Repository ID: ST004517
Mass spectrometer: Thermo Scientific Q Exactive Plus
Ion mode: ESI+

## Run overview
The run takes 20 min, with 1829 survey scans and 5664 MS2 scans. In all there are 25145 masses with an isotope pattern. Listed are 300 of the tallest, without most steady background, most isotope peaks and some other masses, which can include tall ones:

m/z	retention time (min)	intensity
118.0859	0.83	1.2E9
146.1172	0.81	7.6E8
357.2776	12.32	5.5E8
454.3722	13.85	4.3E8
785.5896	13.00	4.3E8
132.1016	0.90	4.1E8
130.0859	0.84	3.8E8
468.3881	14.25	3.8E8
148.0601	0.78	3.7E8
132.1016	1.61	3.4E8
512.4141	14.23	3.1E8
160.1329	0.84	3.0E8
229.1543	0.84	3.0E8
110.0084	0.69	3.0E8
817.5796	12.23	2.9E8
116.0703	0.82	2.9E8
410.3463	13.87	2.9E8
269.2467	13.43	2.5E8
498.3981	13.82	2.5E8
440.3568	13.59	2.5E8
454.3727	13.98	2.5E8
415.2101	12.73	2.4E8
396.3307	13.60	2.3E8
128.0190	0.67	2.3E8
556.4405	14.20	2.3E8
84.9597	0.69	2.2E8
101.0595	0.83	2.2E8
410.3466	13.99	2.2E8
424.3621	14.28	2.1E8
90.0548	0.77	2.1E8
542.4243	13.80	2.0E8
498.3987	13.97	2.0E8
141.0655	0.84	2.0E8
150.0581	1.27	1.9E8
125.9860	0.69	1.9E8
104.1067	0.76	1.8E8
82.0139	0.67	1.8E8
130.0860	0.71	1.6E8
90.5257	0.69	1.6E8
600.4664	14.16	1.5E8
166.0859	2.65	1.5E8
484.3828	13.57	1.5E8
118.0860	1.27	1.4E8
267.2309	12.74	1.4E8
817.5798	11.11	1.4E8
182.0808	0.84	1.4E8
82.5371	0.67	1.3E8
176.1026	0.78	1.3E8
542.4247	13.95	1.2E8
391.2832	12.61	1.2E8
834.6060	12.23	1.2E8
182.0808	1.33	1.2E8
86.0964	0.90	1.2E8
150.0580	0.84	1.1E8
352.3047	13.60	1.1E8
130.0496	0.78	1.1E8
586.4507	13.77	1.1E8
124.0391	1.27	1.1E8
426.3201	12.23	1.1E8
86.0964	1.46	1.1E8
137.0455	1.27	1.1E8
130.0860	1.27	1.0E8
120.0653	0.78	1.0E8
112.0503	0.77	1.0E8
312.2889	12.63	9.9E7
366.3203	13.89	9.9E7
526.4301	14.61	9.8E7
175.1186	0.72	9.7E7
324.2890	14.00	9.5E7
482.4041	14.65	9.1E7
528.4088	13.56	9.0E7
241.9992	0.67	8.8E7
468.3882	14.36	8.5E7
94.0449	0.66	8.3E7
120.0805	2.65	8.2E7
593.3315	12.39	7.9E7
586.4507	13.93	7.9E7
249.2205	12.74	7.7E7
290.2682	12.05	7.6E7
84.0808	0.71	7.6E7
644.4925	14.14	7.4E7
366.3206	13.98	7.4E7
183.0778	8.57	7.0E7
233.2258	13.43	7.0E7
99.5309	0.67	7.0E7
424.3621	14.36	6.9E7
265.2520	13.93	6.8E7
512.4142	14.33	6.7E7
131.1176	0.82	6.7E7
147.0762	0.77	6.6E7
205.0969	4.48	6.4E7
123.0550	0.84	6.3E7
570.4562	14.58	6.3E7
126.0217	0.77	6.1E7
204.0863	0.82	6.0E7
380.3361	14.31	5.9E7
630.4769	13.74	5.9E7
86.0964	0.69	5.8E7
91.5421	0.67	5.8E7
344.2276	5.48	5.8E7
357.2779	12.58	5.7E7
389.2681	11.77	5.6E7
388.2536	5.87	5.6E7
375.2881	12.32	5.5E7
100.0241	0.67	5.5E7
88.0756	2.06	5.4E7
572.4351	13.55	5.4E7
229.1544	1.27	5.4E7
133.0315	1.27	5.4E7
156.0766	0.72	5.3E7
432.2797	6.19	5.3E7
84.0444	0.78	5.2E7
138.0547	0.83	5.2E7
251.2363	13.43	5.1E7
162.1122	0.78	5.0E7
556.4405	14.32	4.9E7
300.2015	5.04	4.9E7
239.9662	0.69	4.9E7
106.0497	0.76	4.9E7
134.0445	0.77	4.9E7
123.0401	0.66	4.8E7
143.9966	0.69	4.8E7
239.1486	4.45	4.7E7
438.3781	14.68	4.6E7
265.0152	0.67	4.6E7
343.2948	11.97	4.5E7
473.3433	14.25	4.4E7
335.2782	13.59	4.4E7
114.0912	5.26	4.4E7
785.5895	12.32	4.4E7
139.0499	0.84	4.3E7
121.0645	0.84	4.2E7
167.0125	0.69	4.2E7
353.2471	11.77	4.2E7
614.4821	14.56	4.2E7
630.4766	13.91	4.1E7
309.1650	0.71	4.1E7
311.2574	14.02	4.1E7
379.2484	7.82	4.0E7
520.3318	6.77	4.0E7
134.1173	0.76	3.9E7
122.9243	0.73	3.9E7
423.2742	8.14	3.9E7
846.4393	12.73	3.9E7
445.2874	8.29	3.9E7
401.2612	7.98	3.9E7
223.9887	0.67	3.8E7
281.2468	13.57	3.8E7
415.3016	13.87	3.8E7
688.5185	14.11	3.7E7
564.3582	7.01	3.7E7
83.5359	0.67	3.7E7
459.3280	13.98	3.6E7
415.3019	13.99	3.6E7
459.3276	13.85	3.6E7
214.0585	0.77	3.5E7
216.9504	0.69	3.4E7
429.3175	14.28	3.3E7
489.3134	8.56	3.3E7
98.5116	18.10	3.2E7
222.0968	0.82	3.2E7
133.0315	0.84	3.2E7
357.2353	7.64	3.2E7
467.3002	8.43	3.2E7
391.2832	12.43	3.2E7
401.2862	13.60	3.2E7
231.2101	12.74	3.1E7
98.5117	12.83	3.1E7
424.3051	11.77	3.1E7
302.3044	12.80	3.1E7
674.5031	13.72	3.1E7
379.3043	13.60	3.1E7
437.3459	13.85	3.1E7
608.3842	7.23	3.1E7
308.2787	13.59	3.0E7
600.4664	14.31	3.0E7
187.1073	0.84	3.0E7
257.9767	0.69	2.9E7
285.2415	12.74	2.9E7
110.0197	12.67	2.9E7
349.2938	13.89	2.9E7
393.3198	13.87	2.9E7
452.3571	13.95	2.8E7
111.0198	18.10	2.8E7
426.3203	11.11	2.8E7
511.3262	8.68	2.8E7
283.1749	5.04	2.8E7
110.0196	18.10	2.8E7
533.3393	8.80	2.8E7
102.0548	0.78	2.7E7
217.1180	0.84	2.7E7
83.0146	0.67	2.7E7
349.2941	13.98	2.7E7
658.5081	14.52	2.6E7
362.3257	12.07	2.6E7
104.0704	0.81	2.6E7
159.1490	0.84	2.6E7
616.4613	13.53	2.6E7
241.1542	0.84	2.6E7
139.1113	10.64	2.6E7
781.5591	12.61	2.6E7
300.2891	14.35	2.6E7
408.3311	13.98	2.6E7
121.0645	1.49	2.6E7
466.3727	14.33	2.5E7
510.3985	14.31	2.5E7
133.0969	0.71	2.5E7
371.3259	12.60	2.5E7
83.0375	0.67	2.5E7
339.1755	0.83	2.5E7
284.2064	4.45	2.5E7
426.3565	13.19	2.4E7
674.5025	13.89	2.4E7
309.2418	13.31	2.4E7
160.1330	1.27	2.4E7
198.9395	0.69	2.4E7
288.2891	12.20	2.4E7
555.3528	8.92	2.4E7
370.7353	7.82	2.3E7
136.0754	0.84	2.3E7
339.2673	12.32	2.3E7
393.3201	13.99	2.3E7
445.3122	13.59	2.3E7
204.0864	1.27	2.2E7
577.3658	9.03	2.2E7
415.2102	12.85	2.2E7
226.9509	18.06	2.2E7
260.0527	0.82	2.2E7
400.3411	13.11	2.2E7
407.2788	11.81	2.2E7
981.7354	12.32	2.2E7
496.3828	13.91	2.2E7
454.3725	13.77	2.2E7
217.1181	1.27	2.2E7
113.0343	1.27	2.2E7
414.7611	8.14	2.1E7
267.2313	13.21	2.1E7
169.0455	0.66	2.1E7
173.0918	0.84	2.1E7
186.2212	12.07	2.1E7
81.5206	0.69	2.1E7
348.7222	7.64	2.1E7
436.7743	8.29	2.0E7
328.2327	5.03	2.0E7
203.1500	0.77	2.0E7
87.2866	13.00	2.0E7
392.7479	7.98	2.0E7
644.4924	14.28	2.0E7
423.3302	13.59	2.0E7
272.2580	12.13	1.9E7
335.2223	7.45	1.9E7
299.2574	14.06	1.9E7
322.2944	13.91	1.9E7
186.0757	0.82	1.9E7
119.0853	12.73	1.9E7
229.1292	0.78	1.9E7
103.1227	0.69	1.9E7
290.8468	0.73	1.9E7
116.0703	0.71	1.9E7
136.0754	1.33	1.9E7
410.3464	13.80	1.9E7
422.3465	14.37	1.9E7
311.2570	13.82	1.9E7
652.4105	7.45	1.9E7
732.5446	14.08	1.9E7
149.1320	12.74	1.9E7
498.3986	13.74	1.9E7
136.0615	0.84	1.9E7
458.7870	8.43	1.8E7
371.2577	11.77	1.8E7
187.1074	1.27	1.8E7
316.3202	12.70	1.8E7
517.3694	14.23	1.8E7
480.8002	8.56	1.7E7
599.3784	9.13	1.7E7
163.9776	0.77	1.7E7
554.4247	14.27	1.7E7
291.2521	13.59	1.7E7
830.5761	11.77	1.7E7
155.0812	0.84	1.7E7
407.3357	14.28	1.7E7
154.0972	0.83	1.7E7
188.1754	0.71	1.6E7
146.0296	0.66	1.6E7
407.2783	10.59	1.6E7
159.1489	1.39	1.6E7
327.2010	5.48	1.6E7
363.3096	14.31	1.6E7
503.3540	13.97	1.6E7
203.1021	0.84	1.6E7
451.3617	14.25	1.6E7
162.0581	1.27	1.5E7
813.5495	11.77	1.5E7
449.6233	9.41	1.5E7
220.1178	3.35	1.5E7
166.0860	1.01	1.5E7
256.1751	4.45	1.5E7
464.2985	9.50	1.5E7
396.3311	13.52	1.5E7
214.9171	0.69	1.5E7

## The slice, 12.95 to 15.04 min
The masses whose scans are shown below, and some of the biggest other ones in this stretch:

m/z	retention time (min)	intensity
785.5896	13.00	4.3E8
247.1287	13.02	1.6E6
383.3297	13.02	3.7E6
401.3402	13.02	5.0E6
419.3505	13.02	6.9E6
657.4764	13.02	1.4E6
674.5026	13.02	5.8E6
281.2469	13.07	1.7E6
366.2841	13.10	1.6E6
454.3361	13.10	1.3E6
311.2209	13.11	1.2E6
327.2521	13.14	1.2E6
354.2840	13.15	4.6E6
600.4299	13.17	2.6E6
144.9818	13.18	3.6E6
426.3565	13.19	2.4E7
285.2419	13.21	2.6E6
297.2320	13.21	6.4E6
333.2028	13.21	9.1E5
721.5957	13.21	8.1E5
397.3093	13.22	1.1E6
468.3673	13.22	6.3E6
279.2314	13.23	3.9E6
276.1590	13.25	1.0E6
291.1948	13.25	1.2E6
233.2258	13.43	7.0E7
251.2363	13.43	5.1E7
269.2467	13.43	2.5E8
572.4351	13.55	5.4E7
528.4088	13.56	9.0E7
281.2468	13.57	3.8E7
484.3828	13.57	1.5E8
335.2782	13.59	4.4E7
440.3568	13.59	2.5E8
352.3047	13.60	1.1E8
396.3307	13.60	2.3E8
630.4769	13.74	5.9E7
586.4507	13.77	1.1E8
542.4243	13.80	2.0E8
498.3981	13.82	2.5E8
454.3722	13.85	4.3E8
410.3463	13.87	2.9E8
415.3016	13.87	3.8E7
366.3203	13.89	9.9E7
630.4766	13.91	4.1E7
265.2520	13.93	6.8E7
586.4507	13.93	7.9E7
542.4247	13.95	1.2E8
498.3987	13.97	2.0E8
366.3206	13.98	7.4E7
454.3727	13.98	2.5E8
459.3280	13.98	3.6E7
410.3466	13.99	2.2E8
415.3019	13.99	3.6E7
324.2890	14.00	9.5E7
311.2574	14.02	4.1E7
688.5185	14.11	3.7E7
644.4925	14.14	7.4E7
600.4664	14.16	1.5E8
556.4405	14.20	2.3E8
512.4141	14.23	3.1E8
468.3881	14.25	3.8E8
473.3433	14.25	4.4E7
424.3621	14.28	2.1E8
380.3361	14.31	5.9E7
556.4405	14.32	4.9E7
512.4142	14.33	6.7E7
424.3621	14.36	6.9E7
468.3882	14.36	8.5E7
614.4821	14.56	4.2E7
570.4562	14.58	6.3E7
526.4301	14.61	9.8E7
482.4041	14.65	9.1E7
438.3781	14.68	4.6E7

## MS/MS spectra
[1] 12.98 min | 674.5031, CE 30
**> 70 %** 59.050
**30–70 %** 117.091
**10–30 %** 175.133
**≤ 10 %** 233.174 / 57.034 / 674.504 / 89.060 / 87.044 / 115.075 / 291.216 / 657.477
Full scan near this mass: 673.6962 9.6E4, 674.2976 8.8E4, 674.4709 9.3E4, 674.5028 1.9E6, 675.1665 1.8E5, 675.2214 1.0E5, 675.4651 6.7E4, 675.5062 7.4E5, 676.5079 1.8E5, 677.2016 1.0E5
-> PPG (11), CC(O)COC(C)COC(C)COC(C)COC(C)COC(C)COC(C)COC(C)COC(C)COC(C)COC(C)CO; C33H68O12, [M+NH4]+. No standard was run. Class: Organooxygen compounds.
Possible structures for C33H68O12 [M+NH4]+ (probability):
- 93% PPG (11), CC(O)COC(C)COC(C)COC(C)COC(C)COC(C)COC(C)COC(C)COC(C)COC(C)COC(C)CO
- 7% not listed

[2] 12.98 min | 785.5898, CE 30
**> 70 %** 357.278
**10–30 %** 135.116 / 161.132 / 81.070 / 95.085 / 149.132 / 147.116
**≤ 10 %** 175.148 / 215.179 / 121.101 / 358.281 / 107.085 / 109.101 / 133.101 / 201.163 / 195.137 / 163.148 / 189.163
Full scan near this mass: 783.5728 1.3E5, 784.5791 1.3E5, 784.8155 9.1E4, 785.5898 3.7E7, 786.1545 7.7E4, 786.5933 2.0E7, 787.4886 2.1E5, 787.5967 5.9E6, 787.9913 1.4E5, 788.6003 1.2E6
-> Composition C48H81O8+; not identified further. Class: Steroids and steroid derivatives.

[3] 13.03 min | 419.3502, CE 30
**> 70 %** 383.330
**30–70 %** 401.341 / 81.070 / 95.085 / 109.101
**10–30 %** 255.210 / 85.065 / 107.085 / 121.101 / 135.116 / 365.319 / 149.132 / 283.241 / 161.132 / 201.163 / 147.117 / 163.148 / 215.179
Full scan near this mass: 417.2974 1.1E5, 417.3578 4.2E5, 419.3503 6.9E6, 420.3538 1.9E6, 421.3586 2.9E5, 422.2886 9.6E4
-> Composition C27H47O3+; not identified further. Class: Steroids and steroid derivatives.

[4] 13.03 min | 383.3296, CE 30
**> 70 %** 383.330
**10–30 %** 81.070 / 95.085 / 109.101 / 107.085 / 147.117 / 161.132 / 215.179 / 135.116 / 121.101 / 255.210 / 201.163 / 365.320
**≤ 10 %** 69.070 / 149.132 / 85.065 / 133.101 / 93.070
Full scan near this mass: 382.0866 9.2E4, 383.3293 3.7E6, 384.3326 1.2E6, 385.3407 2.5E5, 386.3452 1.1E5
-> Appears at about the same time as scan 3, and the two masses fit one molecule, C27H46O3, as [M+H]+ there and [M+H-2H2O]+ here. The ion is then C27H43O+.

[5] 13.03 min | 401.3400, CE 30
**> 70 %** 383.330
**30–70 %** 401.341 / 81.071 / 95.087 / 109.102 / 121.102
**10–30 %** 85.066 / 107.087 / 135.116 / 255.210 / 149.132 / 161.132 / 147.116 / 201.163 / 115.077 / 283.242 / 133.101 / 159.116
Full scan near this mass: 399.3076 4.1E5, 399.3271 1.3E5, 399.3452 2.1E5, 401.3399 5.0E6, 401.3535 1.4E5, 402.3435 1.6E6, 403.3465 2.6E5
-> Elutes with scan 3, and the two masses fit one molecule, C27H46O3, as [M+H]+ there and [M+H-H2O]+ here. The ion is then C27H45O2+.
Possible structures for C27H44O2 [M+H]+ (probability):
- 6% 25-epoxycholesterol, CC(CCC1OC1(C)C)C1CCC2C3CC=C4CC(O)CCC4(C)C3CCC12C
- 5% CC(CCC1OC1(C)C)C1CCC2C3C=CC4CC(O)CCC4(C)C3CCC12C
- 4% cholesta-5,7-dien-3beta,25-diol, CC(CCCC(C)(C)O)C1CCC2C3=CC=C4CC(O)CCC4(C)C3CCC21C
- 85% not listed

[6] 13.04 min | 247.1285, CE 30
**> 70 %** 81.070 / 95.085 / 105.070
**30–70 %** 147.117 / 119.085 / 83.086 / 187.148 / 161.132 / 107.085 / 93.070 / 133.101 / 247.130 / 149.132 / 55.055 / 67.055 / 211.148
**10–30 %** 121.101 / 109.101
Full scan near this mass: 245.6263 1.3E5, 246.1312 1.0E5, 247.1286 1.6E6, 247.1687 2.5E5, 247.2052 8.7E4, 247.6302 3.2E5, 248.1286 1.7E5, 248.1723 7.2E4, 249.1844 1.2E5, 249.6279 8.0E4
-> Ion formula probably C10H19N2O5+. The call may need more than this one scan.
Possible structures for C10H18N2O5 [M+H]+ (probability):
- 37% gamma-glutamylvaline, CC(C)C(NC(=O)CCC(N)C(=O)O)C(=O)O
- 4% 2-amino-5-[[(1S)-1-carboxybutyl]amino]-5-oxopentanoic acid, CCCC(NC(=O)CCC(N)C(=O)O)C(=O)O
- 59% not listed

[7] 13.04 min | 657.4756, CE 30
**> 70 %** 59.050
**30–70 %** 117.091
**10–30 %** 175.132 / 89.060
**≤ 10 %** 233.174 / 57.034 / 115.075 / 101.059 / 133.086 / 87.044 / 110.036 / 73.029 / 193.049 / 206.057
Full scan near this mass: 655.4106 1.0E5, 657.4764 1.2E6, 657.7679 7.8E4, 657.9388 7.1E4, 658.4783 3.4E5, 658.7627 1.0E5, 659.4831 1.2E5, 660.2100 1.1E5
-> Comes out with scan 1, and together they fit one molecule, C33H68O12, as [M+NH4]+ there and [M+H]+ here. [M+H]+ of C33H68O12, probably PPG (11), CC(O)COC(C)COC(C)COC(C)COC(C)COC(C)COC(C)COC(C)COC(C)COC(C)COC(C)CO. Class: Organooxygen compounds.
Possible structures for C33H68O12 [M+H]+ (probability):
- 87% PPG (11), CC(O)COC(C)COC(C)COC(C)COC(C)COC(C)COC(C)COC(C)COC(C)COC(C)COC(C)CO
- 13% not listed

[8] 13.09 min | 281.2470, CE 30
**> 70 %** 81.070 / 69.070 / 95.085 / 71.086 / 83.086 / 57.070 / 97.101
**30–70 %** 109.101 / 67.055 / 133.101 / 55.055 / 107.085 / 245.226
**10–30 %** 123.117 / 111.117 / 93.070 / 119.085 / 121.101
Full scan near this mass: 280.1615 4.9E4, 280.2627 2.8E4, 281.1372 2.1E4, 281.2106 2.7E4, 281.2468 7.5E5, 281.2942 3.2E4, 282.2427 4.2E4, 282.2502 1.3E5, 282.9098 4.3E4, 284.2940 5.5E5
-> Composition C18H33O2+; not identified further. Class: Fatty Acyls.

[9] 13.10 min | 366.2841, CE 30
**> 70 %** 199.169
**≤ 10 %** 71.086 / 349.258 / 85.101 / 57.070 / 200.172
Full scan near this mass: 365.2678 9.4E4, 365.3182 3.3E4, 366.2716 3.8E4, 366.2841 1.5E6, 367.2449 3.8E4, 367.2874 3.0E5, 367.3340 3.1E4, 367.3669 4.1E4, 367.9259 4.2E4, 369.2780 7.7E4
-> C18H40NO6+; most likely C18H36O6 as [M+NH4]+. No structure assigned. Class: Fatty Acyls.
Possible structures for C18H36O6 [M+NH4]+ (probability):
- 43% 2-[2-[2-(2-hydroxyethoxy)ethoxy]ethoxy]ethyl decanoate, CCCCCCCCCC(=O)OCCOCCOCCOCCO
- 57% not listed

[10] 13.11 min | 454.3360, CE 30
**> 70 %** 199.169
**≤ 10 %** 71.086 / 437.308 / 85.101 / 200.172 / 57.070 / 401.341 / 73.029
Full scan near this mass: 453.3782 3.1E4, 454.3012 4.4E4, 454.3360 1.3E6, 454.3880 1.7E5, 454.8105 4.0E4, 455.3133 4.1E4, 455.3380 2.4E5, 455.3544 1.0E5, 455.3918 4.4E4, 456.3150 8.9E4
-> C22H48NO8+; most likely C22H44O8 as [M+NH4]+. No structure assigned.
Possible structures for C22H44O8 [M+NH4]+ (probability):
- 44% CCCCCCCCCC(=O)OCCOCCOCCOCCOCCOCCO
- 56% not listed

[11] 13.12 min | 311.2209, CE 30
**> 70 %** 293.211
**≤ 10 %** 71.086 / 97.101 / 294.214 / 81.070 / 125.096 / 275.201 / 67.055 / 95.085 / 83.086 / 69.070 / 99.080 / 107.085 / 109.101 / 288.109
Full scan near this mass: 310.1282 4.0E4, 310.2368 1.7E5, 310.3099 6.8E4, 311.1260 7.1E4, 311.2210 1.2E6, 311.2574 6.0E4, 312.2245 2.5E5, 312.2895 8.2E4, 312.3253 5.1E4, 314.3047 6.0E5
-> Composition C18H31O4+; not identified further.

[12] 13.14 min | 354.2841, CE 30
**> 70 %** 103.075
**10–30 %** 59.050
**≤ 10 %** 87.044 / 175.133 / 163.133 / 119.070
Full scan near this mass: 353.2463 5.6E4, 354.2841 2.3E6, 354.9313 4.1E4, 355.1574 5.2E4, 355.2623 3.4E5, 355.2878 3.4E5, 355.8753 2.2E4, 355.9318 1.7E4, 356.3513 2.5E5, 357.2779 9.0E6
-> C17H40NO6+; most likely C17H36O6 as [M+NH4]+. No structure assigned. Class: Organooxygen compounds.
Possible structures for C17H36O6 [M+NH4]+ (probability):
- 42% CCCCOCCOCCOCOCCOCCOCCCC
- 58% not listed

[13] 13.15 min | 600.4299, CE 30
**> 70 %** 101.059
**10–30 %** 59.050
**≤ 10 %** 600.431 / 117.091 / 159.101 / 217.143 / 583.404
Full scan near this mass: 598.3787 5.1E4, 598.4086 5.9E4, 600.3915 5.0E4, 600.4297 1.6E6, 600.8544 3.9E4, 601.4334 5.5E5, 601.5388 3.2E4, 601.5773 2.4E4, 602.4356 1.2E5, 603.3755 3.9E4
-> Ion formula probably C29H62NO11+.
Possible structures for C29H58O11 [M+NH4]+ (probability):
- 9% CC(=O)OCC(C)OCC(C)OCC(C)OCC(C)OCC(C)OCC(C)OCC(C)OCC(C)OCC(C)O (in silico)
- 4% CCC(=O)OCCOCC(C)OCC(C)OCC(C)OCC(C)OCC(C)OCC(C)OCC(C)OCC(C)O (in silico)
- 87% not listed

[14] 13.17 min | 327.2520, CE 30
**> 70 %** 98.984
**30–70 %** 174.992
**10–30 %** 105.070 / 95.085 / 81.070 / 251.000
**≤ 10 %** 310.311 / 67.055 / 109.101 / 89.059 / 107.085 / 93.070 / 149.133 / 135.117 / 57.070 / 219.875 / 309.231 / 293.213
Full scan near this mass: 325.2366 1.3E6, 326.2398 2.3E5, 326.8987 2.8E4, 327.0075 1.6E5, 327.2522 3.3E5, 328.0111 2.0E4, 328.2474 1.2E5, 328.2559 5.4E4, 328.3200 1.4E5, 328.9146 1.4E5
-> Composition C19H35O4+; not identified further. Much of the strong signal is not assigned to this ion.

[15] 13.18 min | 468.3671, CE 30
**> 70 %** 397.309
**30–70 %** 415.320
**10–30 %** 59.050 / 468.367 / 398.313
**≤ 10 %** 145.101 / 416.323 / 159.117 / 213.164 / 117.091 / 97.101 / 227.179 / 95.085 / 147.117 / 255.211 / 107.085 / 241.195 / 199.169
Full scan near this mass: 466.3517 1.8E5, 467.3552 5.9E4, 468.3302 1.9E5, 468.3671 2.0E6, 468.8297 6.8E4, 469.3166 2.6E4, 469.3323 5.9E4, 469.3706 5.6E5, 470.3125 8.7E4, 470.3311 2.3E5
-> [M+NH4]+, C27H46O5, CC(CCCC(C)C1CCC2C3C(O)CC4CC(O)CCC4(C)C3CC(O)C12C)C(=O)O, trihydroxycholestanoic acid [level 2]

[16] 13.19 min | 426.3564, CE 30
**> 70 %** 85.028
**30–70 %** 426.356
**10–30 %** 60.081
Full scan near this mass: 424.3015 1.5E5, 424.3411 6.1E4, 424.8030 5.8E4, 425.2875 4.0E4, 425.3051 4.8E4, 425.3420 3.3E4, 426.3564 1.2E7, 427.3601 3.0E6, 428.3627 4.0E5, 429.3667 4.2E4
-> Composition C25H48NO4+; not identified further.

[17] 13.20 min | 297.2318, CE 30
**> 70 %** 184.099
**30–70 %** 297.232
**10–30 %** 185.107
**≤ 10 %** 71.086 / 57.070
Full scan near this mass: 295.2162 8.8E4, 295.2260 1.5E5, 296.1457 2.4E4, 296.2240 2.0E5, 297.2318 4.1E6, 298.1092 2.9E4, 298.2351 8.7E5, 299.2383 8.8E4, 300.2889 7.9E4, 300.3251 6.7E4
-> [M+H]+, C20H28N2, CCCCCCC(C)Nc1ccc(Nc2ccccc2)cc1, N-(1-Methylheptyl)-N'-phenyl-1,4-benzenediamine [level 2]

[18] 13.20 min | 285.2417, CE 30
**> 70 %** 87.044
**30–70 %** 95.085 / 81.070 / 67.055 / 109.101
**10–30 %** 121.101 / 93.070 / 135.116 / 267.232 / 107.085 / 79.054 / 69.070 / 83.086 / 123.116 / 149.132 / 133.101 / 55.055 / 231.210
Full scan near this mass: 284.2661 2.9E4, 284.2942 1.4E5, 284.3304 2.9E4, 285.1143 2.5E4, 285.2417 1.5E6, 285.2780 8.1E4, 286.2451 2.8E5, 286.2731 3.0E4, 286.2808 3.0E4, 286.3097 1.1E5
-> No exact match. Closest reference: FA 18:1 ([M+H]+ 283.2632), shifted by +1.9793 (+O -CH2). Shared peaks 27, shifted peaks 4. So [M+H]+ of C17H32O3. Treat the relationship as a lead only.

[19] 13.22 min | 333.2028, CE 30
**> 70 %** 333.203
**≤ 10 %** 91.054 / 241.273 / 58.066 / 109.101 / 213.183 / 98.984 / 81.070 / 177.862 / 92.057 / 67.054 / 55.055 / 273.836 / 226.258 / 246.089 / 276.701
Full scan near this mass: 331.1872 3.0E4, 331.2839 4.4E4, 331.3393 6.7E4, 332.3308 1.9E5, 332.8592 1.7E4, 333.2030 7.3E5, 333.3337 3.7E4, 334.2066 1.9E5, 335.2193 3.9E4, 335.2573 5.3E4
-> Ion formula probably C18H30NaO4+. The call may need more than this one scan.

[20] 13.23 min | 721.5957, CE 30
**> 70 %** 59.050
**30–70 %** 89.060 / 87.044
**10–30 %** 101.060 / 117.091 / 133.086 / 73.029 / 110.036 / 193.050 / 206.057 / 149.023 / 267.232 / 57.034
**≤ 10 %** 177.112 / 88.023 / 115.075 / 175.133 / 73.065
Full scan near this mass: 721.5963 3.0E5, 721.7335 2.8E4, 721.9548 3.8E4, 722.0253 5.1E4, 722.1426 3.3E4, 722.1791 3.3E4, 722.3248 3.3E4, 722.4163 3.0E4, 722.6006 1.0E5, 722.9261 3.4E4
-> Low-mass fragments fit 117.091 C6H13O2+, 101.060 C5H9O2+, 89.060 C4H9O2+, 87.044 C4H7O2+, 59.050 C3H7O+. Possible markers: 89.060 (polyethylene glycol unit). Formula: undetermined. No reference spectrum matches.

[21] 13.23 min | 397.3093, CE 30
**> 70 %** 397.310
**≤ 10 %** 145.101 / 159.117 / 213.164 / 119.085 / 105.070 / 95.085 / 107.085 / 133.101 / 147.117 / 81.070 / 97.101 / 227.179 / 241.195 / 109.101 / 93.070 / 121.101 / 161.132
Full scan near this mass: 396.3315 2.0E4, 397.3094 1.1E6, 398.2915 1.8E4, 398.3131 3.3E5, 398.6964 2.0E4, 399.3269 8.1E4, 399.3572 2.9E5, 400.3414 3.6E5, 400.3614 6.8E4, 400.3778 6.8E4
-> Comes out with scan 15, which has this ion among its fragments, so it may be a piece formed before the scan. From this scan alone: Composition C27H41O2+; not identified further.

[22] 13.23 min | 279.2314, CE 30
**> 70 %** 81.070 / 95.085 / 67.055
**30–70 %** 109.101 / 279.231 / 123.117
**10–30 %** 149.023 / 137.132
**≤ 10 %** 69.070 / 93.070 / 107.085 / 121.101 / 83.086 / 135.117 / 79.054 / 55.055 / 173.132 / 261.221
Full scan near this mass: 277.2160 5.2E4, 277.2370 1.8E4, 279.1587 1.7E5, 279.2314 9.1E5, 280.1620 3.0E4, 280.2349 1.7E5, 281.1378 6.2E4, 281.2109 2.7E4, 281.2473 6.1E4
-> Composition C18H31O2+; not identified further. Class: Fatty Acyls.

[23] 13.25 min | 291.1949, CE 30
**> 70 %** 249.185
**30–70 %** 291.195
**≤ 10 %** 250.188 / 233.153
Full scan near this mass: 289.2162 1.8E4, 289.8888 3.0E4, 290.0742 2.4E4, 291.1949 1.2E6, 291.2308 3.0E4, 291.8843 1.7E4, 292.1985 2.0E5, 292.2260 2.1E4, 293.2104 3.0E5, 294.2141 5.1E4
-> Composition C18H27O3+; not identified further.

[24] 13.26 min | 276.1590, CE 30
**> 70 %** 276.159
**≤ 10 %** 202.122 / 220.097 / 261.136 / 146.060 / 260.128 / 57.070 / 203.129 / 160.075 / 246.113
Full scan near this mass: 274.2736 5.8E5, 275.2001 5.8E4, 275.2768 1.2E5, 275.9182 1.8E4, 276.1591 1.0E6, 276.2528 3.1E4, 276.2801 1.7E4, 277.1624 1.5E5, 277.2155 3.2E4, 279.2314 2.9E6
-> C16H22NO3+; most likely C16H21NO3 as [M+H]+. No structure assigned.

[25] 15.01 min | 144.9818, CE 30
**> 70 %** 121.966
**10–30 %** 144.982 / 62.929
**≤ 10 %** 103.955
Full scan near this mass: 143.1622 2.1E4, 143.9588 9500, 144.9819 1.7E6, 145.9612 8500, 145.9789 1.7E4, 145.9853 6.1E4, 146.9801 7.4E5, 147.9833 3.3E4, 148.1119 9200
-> Likely inorganic or metal-containing ion.

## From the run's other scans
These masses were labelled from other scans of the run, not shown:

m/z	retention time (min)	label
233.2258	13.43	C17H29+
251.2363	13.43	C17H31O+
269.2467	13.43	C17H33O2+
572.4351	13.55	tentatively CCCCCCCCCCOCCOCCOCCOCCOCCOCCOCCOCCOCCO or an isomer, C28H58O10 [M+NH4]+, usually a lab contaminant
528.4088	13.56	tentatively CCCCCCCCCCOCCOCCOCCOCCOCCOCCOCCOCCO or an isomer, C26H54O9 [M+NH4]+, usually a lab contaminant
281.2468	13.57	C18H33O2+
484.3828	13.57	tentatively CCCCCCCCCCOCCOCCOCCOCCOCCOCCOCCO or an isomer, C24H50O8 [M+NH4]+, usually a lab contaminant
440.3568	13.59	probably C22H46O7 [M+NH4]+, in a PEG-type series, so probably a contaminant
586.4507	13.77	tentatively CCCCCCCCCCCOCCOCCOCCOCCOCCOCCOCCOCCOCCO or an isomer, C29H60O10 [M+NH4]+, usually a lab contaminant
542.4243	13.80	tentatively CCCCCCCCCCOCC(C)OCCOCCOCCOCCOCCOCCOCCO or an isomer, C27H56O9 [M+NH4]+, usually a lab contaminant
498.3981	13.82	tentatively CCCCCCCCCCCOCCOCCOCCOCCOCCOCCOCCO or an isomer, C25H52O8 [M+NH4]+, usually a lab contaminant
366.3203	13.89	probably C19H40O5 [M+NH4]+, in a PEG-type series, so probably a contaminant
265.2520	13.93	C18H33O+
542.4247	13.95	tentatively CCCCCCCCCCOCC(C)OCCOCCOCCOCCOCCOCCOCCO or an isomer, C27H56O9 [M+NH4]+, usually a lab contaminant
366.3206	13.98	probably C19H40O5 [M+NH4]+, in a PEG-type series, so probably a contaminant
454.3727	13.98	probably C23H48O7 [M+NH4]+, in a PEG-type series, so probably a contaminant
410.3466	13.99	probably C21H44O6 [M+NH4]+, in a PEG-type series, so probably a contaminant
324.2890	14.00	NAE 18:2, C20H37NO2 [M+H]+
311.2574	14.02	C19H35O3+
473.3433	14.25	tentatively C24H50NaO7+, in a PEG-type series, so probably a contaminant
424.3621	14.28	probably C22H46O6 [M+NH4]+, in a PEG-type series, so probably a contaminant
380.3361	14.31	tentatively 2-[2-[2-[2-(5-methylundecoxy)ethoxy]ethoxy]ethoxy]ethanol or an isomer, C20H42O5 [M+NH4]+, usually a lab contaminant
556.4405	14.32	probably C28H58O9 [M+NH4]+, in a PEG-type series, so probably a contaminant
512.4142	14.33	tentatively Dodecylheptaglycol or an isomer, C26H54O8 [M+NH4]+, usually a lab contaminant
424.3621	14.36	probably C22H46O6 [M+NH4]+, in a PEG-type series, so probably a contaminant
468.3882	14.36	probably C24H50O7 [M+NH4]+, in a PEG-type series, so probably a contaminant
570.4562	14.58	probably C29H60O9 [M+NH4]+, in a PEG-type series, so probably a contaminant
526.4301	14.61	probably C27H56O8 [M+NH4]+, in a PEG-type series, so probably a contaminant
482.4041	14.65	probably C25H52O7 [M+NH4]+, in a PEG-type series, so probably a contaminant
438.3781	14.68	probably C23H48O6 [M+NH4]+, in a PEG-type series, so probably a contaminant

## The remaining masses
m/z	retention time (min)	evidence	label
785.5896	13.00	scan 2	C48H81O8+
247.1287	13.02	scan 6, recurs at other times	tentatively C10H19N2O5+ (perhaps background, or a peak's tail)
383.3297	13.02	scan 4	C27H43O+
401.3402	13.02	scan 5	C27H45O2+
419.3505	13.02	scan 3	C27H47O3+
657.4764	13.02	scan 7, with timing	probably [M+H]+ of the molecule that gives 674.5026 (PPG (11)), usually a lab contaminant
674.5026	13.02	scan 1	PPG (11), C33H68O12 [M+NH4]+, usually a lab contaminant
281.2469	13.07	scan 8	C18H33O2+
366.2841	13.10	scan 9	probably C18H36O6 [M+NH4]+
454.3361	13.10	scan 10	probably C22H44O8 [M+NH4]+
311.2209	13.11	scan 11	C18H31O4+
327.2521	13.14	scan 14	probably C19H35O4+ (the spectrum may be mixed)
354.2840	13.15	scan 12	probably C17H36O6 [M+NH4]+
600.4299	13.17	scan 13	tentatively C29H62NO11+
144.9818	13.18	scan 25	probably an inorganic or metal-containing ion
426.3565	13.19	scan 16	C25H48NO4+
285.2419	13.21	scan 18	probably C17H32O3 [M+H]+
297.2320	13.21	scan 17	putatively N-(1-Methylheptyl)-N'-phenyl-1,4-benzenediamine, C20H28N2 [M+H]+
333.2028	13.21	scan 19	tentatively C18H30NaO4+
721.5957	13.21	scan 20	unknown
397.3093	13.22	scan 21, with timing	C27H41O2+, probably an in-source fragment of the molecule that gives 468.3673 (putatively trihydroxycholestanoic acid)
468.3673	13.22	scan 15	putatively trihydroxycholestanoic acid, C27H46O5 [M+NH4]+
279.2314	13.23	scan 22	C18H31O2+
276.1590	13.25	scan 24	probably C16H21NO3 [M+H]+
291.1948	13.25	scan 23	C18H27O3+
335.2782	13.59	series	probably a PEG-type polymer or detergent, in a series 44.026 Da apart in neutral mass
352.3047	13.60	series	probably a PEG-type polymer or detergent, in a series 44.026 Da apart in neutral mass
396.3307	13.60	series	probably a PEG-type polymer or detergent, in a series 44.026 Da apart in neutral mass
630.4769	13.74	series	probably a PEG-type polymer or detergent, in a series 44.026 Da apart in neutral mass
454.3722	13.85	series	probably a PEG-type polymer or detergent, in a series 44.026 Da apart in neutral mass
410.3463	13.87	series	probably a PEG-type polymer or detergent, in a series 44.026 Da apart in neutral mass
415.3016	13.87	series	probably a PEG-type polymer or detergent, in a series 44.026 Da apart in neutral mass
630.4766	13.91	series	probably a PEG-type polymer or detergent, in a series 44.026 Da apart in neutral mass
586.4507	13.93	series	probably a PEG-type polymer or detergent, in a series 44.026 Da apart in neutral mass
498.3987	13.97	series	probably a PEG-type polymer or detergent, in a series 44.026 Da apart in neutral mass
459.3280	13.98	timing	probably [M+Na]+ of the molecule that gives 454.3727 (C23H48O7), in a PEG-type series, so probably a contaminant
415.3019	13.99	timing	probably [M+Na]+ of the molecule that gives 410.3466 (C21H44O6), in a PEG-type series, so probably a contaminant
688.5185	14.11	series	probably a PEG-type polymer or detergent, in a series 44.026 Da apart in neutral mass
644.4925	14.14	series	probably a PEG-type polymer or detergent, in a series 44.026 Da apart in neutral mass
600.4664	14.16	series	probably a PEG-type polymer or detergent, in a series 44.026 Da apart in neutral mass
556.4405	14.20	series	probably a PEG-type polymer or detergent, in a series 44.026 Da apart in neutral mass
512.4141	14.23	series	probably a PEG-type polymer or detergent, in a series 44.026 Da apart in neutral mass
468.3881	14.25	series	probably a PEG-type polymer or detergent, in a series 44.026 Da apart in neutral mass
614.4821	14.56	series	probably a PEG-type polymer or detergent, in a series 44.026 Da apart in neutral mass

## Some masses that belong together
- At 13.02 min, 2 masses probably come from one molecule, PPG (11) (C33H68O12), usually a lab contaminant: 674.5026 [M+NH4]+ and 657.4764 [M+H]+.
- At 13.22 min, 2 masses probably come from one molecule, putatively trihydroxycholestanoic acid (C27H46O5): 468.3673 [M+NH4]+ and 397.3093 fragment.
- At 13.98 min, 2 masses probably come from one molecule, C23H48O7, in a PEG-type series, so probably a contaminant: 454.3727 [M+NH4]+ and 459.3280 [M+Na]+.
- At 13.99 min, 2 masses probably come from one molecule, C21H44O6, in a PEG-type series, so probably a contaminant: 410.3466 [M+NH4]+ and 415.3019 [M+Na]+.